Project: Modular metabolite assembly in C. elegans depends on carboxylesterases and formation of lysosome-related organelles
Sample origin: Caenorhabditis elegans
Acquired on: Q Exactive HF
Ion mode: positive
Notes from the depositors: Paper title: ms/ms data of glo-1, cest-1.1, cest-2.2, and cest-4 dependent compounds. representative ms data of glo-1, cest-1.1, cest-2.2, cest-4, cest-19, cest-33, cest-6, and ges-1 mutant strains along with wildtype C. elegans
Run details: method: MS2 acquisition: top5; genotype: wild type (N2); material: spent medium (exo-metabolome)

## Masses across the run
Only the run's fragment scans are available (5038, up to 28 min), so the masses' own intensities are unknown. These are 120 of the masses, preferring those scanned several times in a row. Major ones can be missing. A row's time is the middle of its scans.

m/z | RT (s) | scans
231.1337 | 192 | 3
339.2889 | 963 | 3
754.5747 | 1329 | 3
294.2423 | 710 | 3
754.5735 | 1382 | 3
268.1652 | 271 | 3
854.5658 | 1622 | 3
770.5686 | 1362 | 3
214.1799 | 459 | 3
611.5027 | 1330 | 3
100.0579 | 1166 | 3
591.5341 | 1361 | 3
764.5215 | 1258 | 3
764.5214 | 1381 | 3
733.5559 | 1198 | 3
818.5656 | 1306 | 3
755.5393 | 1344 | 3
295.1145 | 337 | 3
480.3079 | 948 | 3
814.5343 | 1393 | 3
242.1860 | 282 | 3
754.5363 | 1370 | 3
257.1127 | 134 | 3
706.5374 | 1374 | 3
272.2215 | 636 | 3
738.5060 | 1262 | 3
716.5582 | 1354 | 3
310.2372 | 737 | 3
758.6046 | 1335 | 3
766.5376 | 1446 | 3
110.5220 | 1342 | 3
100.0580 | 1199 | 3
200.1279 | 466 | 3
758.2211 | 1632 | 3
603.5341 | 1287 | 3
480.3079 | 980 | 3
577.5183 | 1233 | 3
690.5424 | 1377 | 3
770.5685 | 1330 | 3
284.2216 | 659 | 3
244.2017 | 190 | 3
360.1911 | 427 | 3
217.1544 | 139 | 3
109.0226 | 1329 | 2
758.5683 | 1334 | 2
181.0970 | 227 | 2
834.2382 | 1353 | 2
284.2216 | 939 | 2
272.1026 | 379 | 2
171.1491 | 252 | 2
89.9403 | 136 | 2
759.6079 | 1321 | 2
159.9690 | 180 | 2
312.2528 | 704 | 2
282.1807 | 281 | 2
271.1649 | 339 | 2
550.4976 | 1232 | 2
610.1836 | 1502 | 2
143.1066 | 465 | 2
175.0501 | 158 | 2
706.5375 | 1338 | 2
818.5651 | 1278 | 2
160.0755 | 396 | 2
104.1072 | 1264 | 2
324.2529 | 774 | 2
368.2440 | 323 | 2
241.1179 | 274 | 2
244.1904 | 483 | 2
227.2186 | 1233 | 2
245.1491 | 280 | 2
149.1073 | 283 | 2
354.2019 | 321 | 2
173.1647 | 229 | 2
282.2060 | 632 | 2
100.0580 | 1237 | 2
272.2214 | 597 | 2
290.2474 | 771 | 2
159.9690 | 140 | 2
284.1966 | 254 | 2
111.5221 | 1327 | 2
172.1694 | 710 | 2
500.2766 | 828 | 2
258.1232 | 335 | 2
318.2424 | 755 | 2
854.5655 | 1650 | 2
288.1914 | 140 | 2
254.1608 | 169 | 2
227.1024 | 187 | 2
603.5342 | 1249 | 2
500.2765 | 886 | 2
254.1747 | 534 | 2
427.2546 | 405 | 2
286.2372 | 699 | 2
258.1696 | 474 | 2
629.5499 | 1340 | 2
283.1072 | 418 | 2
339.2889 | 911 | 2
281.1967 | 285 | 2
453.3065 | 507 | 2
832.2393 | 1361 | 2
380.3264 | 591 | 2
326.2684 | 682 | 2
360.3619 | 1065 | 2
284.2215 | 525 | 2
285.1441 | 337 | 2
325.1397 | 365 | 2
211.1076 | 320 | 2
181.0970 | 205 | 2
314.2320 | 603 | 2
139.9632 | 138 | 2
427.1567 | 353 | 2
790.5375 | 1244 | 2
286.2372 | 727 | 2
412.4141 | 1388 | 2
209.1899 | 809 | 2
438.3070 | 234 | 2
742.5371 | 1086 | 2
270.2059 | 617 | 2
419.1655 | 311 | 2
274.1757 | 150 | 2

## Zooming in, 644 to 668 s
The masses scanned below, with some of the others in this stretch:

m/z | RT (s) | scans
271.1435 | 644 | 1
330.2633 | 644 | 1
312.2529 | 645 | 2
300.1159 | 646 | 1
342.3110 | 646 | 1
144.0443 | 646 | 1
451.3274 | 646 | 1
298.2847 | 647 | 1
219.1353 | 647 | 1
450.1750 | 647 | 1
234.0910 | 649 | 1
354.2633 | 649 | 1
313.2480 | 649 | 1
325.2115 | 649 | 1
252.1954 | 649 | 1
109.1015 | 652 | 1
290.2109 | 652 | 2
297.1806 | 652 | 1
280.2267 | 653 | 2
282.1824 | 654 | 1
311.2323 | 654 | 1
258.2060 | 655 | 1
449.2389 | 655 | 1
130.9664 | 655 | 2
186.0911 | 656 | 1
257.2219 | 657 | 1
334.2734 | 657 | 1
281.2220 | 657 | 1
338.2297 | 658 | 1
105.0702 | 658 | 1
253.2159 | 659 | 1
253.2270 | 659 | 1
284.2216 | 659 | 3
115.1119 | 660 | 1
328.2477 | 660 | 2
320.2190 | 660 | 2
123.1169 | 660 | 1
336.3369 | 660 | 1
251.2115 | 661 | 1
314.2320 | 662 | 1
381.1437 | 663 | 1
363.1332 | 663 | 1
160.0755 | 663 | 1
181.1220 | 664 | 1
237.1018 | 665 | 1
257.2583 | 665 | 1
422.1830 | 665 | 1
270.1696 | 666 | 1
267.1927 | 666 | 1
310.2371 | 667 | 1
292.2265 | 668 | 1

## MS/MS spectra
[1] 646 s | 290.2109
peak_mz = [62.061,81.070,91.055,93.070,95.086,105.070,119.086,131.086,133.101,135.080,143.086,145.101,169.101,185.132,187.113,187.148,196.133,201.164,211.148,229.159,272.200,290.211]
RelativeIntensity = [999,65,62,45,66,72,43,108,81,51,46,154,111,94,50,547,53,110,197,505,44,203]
Composition C18H28NO2+; not identified further.
Peak formulas, by exact mass: 62.061 C2H8NO+; 81.070 C6H9+; 91.055 C7H7+; 93.070 C7H9+; 95.086 C7H11+; 105.070 C8H9+; 119.086 C9H11+; 131.086 C10H11+; 133.101 C10H13+; 135.080 C9H11O+; 143.086 C11H11+; 145.101 C11H13+; 185.132 C14H17+; 187.113 C13H15O+; 187.148 C14H19+; 196.133 C11H18NO2+ (C7H10 lost); 201.164 C15H21+ (C3H7NO2 lost); 211.148 C16H19+; 229.159 C16H21O+ (C2H7NO lost); 290.211 C18H28NO2+ (precursor)

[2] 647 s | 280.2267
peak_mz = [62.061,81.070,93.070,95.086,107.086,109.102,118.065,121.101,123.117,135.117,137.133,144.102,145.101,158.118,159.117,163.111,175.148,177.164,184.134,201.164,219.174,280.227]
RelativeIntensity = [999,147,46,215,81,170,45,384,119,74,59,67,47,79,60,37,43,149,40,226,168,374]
Level 3: NAE 15:3 | C17H29NO2 | [M+H]+.
Peak formulas, by exact mass: 62.061 C2H8NO+; 81.070 C6H9+; 93.070 C7H9+; 95.086 C7H11+; 107.086 C8H11+; 109.102 C8H13+; 118.065 C8H8N+; 121.101 C9H13+; 123.117 C9H15+; 135.117 C10H15+; 137.133 C10H17+; 144.102 C7H14NO2+; 145.101 C11H13+; 158.118 C8H16NO2+; 175.148 C13H19+; 177.164 C13H21+; 184.134 C10H18NO2+ (C7H12 lost); 201.164 C15H21+; 219.174 C15H23O+ (C2H7NO lost); 280.227 C17H30NO2+ (precursor)

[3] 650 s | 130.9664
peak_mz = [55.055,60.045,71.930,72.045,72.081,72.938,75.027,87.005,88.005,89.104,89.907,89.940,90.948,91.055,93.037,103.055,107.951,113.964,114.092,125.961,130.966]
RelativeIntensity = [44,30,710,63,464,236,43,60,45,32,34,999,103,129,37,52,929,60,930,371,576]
Reads as inorganic or metal-containing ion.

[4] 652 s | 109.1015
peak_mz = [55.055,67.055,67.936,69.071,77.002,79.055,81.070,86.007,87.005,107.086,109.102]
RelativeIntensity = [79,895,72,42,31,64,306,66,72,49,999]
Composition C8H13+; not identified further. May be an in-source fragment.
Peak formulas, by exact mass: 55.055 C4H7+ (C4H6 lost); 67.055 C5H7+ (C3H6 lost); 69.071 C5H9+ (C3H4 lost); 79.055 C6H7+ (C2H6 lost); 81.070 C6H9+ (C2H4 lost); 109.102 C8H13+ (precursor)

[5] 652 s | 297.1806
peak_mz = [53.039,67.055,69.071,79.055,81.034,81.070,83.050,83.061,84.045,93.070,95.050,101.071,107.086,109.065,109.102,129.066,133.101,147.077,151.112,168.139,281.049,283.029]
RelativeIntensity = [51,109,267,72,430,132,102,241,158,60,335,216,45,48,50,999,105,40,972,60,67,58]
C15H25N2O4+; most likely C15H24N2O4 as [M+H]+. No structure assigned.
Peak formulas, by exact mass: 53.039 C4H5+; 67.055 C5H7+; 69.071 C5H9+; 79.055 C6H7+; 81.034 C5H5O+; 81.070 C6H9+; 83.050 C5H7O+; 83.061 C4H7N2+; 84.045 C4H6NO+; 93.070 C7H9+; 95.050 C6H7O+; 101.071 C4H9N2O+; 107.086 C8H11+; 109.065 C7H9O+; 109.102 C8H13+; 129.066 C5H9N2O2+; 133.101 C10H13+; 147.077 C5H11N2O3+; 151.112 C10H15O+; 168.139 C10H18NO+

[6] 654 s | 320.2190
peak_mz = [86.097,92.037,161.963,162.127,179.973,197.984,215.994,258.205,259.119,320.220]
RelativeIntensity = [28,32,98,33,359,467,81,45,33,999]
Composition C17H31NNaO3+; not identified further. This ion alone may not settle the call.

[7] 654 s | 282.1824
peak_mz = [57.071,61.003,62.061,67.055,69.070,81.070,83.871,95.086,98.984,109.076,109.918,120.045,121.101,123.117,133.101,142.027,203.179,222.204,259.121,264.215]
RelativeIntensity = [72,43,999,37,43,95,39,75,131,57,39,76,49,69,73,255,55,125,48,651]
Fragments with one fitting formula: 123.117 C9H15+, 109.076 C6H9N2+, 95.086 C7H11+, 81.070 C6H9+, 57.071 C4H9+.

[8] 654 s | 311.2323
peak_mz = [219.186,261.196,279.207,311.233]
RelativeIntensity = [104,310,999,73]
Tentative composition C17H31N2O3+.

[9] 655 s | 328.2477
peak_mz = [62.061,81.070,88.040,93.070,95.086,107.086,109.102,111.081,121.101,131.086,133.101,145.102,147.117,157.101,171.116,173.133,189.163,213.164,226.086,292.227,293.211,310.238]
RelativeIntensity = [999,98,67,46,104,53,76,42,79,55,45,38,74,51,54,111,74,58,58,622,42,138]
Tentatively the lipid NAE 16:2;O2 (C18H33NO4, [M+H]+).
Peak formulas, by exact mass: 62.061 C2H8NO+; 81.070 C6H9+; 88.040 C3H6NO2+; 93.070 C7H9+; 95.086 C7H11+; 107.086 C8H11+; 109.102 C8H13+; 111.081 C7H11O+; 121.101 C9H13+; 131.086 C10H11+; 133.101 C10H13+; 147.117 C11H15+; 157.101 C12H13+; 171.116 C13H15+; 173.133 C13H17+; 213.164 C16H21+

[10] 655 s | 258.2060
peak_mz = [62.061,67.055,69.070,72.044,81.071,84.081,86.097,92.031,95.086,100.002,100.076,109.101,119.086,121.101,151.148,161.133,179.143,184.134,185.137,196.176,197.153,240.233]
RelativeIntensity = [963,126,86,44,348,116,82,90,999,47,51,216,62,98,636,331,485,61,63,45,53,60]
C14H28NO3+; most likely C14H27NO3 as [M+H]+. No structure assigned.
Peak formulas, by exact mass: 62.061 C2H8NO+; 67.055 C5H7+; 69.070 C5H9+; 72.044 C3H6NO+; 81.071 C6H9+; 84.081 C5H10N+; 86.097 C5H12N+; 95.086 C7H11+; 100.076 C5H10NO+; 109.101 C8H13+; 119.086 C9H11+; 121.101 C9H13+; 151.148 C11H19+; 161.133 C12H17+; 179.143 C12H19O+; 184.134 C10H18NO2+ (C4H10O lost)

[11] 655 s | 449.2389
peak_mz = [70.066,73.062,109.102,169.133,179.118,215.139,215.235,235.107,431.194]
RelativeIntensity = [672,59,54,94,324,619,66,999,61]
C22H33N4O6+; most likely C22H32N4O6 as [M+H]+. No structure assigned.
Peak formulas, by exact mass: 70.066 C4H8N+; 109.102 C8H13+; 169.133 C9H17N2O+; 179.118 C10H15N2O+; 215.139 C10H19N2O3+

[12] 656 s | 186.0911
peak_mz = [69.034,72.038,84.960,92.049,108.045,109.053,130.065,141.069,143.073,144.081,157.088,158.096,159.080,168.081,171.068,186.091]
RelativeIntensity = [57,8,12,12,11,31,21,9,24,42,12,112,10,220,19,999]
C12H12NO+; most likely C12H11NO as [M+H]+. No structure assigned.
Peak formulas, by exact mass: 69.034 C4H5O+; 92.049 C6H6N+ (C6H6O lost); 108.045 C6H6NO+ (C6H6 lost); 109.053 C6H7NO+•; 130.065 C9H8N+ (C3H4O lost); 143.073 C10H9N+•; 144.081 C10H10N+ (C2H2O lost); 158.096 C11H12N+ (CO lost); 159.080 C11H11O+ (HCN lost); 168.081 C12H10N+ (H2O lost); 186.091 C12H12NO+ (precursor)

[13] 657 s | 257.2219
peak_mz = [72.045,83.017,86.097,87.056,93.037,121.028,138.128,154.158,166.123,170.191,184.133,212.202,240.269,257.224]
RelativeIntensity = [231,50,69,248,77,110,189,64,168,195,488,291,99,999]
Neutral losses: CH3NO to 212.202. Fragments with one fitting formula: 170.191 C11H24N+, 138.128 C9H16N+, 87.056 C3H7N2O+, 86.097 C5H12N+, 72.045 C3H6NO+.

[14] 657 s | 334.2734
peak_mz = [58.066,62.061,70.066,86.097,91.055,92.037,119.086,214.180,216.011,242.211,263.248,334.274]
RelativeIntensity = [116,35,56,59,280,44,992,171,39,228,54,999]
C21H36NO2+; most likely C21H36NO2 as [M]+. No structure assigned.
Structure candidates for C21H36NO2 [M]+, most likely first: 12% C[N+](C)(CCCCCCCCCCCC(=O)O)Cc1ccccc1 (in silico); 4% CCc1ccc(C[N+](C)(C)CCCCCCCCCC(=O)O)cc1 (in silico); 84% none of these
Peak formulas, by exact mass: 58.066 C3H8N+; 70.066 C4H8N+; 86.097 C5H12N+; 91.055 C7H7+; 119.086 C9H11+; 214.180 C12H24NO2+; 242.211 C14H28NO2+ (C7H8 lost); 334.274 C21H36NO2+ (precursor)

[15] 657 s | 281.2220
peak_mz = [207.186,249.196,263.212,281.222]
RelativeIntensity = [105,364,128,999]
Composition C16H29N2O2+; not identified further.
Peak formulas, by exact mass: 207.186 C13H23N2+ (C3H6O2 lost); 249.196 C15H25N2O+ (CH4O lost); 263.212 C16H27N2O+ (H2O lost); 281.222 C16H29N2O2+ (precursor)

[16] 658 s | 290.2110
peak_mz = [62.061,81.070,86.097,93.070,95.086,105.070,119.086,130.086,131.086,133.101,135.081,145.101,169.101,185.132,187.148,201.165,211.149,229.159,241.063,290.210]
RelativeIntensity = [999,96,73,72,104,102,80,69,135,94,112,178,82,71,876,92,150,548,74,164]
Composition C18H28NO2+; not identified further.
Peak formulas, by exact mass: 62.061 C2H8NO+; 81.070 C6H9+; 86.097 C5H12N+; 93.070 C7H9+; 95.086 C7H11+; 105.070 C8H9+; 119.086 C9H11+; 130.086 C6H12NO2+; 131.086 C10H11+; 133.101 C10H13+; 135.081 C9H11O+; 145.101 C11H13+; 185.132 C14H17+; 187.148 C14H19+; 201.165 C15H21+ (C3H7NO2 lost); 211.149 C16H19+; 229.159 C16H21O+ (C2H7NO lost); 290.210 C18H28NO2+ (precursor)

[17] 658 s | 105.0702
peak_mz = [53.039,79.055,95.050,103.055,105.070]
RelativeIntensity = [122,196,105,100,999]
Composition C8H9+; not identified further. May be an in-source fragment.
Peak formulas, by exact mass: 53.039 C4H5+ (C4H4 lost); 79.055 C6H7+ (C2H2 lost); 105.070 C8H9+ (precursor)

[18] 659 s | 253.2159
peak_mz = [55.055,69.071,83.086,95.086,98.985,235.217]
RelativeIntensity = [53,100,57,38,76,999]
Tentative composition C16H29O2+. Some main peaks are unassigned, so the spectrum may be mixed.

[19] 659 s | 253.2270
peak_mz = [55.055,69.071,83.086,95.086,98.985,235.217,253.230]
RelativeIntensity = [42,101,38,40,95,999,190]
C15H29N2O+; most likely C15H28N2O as [M+H]+. No structure assigned.
Peak formulas, by exact mass: 55.055 C4H7+; 69.071 C5H9+; 95.086 C7H11+; 235.217 C15H27N2+ (H2O lost); 253.230 C15H29N2O+ (precursor)

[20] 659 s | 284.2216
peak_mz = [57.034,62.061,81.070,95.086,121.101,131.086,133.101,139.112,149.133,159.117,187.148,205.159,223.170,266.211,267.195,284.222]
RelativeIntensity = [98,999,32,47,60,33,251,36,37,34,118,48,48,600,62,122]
C16H30NO3+; most likely C16H29NO3 as [M+H]+. No structure assigned.
Peak formulas, by exact mass: 57.034 C3H5O+; 62.061 C2H8NO+; 95.086 C7H11+; 121.101 C9H13+; 133.101 C10H13+; 187.148 C14H19+; 205.159 C14H21O+; 223.170 C14H23O2+ (C2H7NO lost); 266.211 C16H28NO2+ (H2O lost); 284.222 C16H30NO3+ (precursor)

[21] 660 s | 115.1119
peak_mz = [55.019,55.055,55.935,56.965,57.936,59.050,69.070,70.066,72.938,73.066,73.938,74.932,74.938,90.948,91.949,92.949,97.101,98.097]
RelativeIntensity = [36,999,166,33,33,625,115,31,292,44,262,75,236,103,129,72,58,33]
C7H15O+; most likely C7H14O as [M+H]+. No structure assigned.
Structure candidates for C7H14O [M+H]+, most likely first: 20% 5-Methyl-2-hexanone, CC(=O)CCC(C)C; 9% Heptanal, CCCCCCC=O; 6% 4-methyl-2-hexanone, CCC(C)CC(C)=O; 5% 3-Heptanone, CCCCC(=O)CC; 3% 5-Methylhexan-3-one, CCC(=O)CC(C)C; 57% none of these
Peak formulas, by exact mass: 55.055 C4H7+ (C3H8O lost); 59.050 C3H7O+ (C4H8 lost); 69.070 C5H9+ (C2H6O lost); 73.066 C4H9O+ (C3H6 lost); 97.101 C7H13+ (H2O lost)

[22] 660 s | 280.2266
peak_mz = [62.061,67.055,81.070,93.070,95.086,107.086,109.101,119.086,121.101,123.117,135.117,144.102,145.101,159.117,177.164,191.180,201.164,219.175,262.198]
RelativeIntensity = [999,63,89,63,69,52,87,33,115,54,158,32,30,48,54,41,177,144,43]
Fragments are those of a N-acylethanolamine. Mass fits NAE 15:3, C17H29NO2, as [M+H]+. The chain is known only by its carbons and double bonds.
Peak formulas, by exact mass: 62.061 C2H8NO+; 67.055 C5H7+; 81.070 C6H9+; 93.070 C7H9+; 95.086 C7H11+; 107.086 C8H11+; 109.101 C8H13+; 121.101 C9H13+; 123.117 C9H15+; 135.117 C10H15+; 177.164 C13H21+; 191.180 C14H23+ (C3H7NO2 lost); 201.164 C15H21+; 219.175 C15H23O+ (C2H7NO lost)

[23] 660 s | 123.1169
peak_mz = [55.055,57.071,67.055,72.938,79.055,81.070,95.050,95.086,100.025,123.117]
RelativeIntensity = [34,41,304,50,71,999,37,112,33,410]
Composition C9H15+; not identified further.
Peak formulas, by exact mass: 57.071 C4H9+ (C5H6 lost); 67.055 C5H7+ (C4H8 lost); 79.055 C6H7+ (C3H8 lost); 81.070 C6H9+ (C3H6 lost); 95.086 C7H11+ (C2H4 lost); 123.117 C9H15+ (precursor)

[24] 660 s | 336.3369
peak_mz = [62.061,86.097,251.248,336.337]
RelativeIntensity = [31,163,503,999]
Tentative composition C21H42N3+.
Structure candidates for C21H41N3 [M+H]+, most likely first: 20% 1-[8-(azetidin-1-yl)-5-pyrrolidin-1-ylnonan-2-yl]piperidine, CC(CCC(CCC(C)N1CCC1)N1CCCC1)N1CCCCC1; 10% CC1CN(C(CCC(C)N2CCC2)CCC(C)N2CC(C)(C)C2)C1; 7% CC(CN1CCCCC1)C(C)N1CCC(C2CCN(C)CC2)CC1; 6% CC(C)N1CC(CC(C)N2CCC(CC(C)N3CCCCC3)C2)C1; 4% CC(CC1CCN(C(C)CC2CCN2C(C)C)C1)N1CCCCC1; 53% none of these
Peak formulas, by exact mass: 86.097 C5H12N+; 251.248 C16H31N2+ (C5H11N lost); 336.337 C21H42N3+ (precursor)

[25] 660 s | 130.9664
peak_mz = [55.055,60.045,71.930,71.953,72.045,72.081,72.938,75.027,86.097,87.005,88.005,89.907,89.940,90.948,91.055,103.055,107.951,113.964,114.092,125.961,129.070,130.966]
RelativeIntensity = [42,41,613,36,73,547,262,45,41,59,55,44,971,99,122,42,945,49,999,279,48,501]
Probably not a sample metabolite as such: iron adduct ion, FeC2H5NO2+.

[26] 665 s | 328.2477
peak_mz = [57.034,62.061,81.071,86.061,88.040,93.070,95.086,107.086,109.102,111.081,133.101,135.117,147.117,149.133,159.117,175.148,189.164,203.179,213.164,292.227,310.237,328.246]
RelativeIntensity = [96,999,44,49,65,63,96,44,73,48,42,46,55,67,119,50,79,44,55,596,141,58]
Tentatively the lipid NAE 16:2;O2 (C18H33NO4, [M+H]+).
Peak formulas, by exact mass: 57.034 C3H5O+; 62.061 C2H8NO+; 81.071 C6H9+; 86.061 C4H8NO+; 88.040 C3H6NO2+; 93.070 C7H9+; 95.086 C7H11+; 107.086 C8H11+; 109.102 C8H13+; 111.081 C7H11O+; 133.101 C10H13+; 135.117 C10H15+; 147.117 C11H15+; 149.133 C11H17+; 159.117 C12H15+; 175.148 C13H19+; 203.179 C15H23+; 213.164 C16H21+; 292.227 C18H30NO2+ (2 H2O lost); 328.246 C18H34NO4+ (precursor)

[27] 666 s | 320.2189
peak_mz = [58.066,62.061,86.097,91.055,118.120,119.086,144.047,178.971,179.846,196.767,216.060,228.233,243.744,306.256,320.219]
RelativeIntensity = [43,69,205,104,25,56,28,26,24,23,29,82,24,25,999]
Composition C17H31NNaO3+; not identified further. This ion alone may not settle the call.
Peak formulas, by exact mass: 58.066 C3H8N+; 62.061 C2H8NO+; 86.097 C5H12N+; 91.055 C7H7+; 119.086 C9H11+; 228.233 C14H30NO+ (C3HNaO2 lost); 320.219 C17H31NNaO3+ (precursor)

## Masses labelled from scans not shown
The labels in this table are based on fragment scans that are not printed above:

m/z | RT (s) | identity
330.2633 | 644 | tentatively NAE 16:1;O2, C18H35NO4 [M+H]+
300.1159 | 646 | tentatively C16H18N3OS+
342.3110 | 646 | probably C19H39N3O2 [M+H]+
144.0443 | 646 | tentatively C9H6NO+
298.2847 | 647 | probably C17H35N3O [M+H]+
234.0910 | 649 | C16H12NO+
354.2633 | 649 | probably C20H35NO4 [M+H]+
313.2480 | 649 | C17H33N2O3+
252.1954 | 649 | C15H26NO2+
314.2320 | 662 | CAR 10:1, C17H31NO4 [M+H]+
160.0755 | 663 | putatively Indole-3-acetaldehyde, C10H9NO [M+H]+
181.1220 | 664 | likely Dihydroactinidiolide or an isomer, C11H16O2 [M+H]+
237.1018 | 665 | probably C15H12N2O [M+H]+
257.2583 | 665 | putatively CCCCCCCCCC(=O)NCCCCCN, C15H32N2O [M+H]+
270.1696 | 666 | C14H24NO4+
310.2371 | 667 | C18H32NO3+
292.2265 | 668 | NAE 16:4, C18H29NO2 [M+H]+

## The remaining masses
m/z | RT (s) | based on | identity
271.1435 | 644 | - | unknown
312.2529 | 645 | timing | probably [M+H-H2O]+ of the molecule that gives 330.2633 (tentatively NAE 16:1;O2)
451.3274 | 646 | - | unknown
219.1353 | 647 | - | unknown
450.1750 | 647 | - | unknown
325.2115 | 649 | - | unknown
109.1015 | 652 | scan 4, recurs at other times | C8H13+ (perhaps background, or a peak's tail)
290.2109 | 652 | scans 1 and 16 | C18H28NO2+
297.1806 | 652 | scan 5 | probably C15H24N2O4 [M+H]+
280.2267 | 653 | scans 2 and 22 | NAE 15:3, C17H29NO2 [M+H]+
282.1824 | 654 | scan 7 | unknown
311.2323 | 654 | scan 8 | tentatively C17H31N2O3+
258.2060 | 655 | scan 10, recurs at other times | probably C14H27NO3 [M+H]+ (perhaps background, or a peak's tail)
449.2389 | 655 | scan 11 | probably C22H32N4O6 [M+H]+
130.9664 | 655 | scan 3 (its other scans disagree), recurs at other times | probably an inorganic or metal-containing ion (perhaps background, or a peak's tail)
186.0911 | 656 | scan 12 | probably C12H11NO [M+H]+
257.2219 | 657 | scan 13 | unknown
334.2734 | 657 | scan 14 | probably C21H36NO2 [M]+
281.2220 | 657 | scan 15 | C16H29N2O2+
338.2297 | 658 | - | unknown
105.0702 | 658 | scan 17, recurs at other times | C8H9+ (perhaps background, or a peak's tail)
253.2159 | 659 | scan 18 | tentatively C16H29O2+ (the spectrum may be mixed)
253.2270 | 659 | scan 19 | probably C15H28N2O [M+H]+
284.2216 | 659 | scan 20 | probably C16H29NO3 [M+H]+
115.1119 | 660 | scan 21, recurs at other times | probably C7H14O [M+H]+ (perhaps background, or a peak's tail)
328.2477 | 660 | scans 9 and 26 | tentatively NAE 16:2;O2, C18H33NO4 [M+H]+
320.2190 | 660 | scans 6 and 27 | probably C17H31NNaO3+
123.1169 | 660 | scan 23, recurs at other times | C9H15+ (perhaps background, or a peak's tail)
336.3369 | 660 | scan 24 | tentatively C21H42N3+
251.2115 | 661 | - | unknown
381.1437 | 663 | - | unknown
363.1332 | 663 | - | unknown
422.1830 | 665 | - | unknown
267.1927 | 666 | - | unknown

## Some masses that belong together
- At 644 s, 2 masses probably come from one molecule, tentatively NAE 16:1;O2 (C18H35NO4): 330.2633 [M+H]+ and 312.2529 [M+H-H2O]+.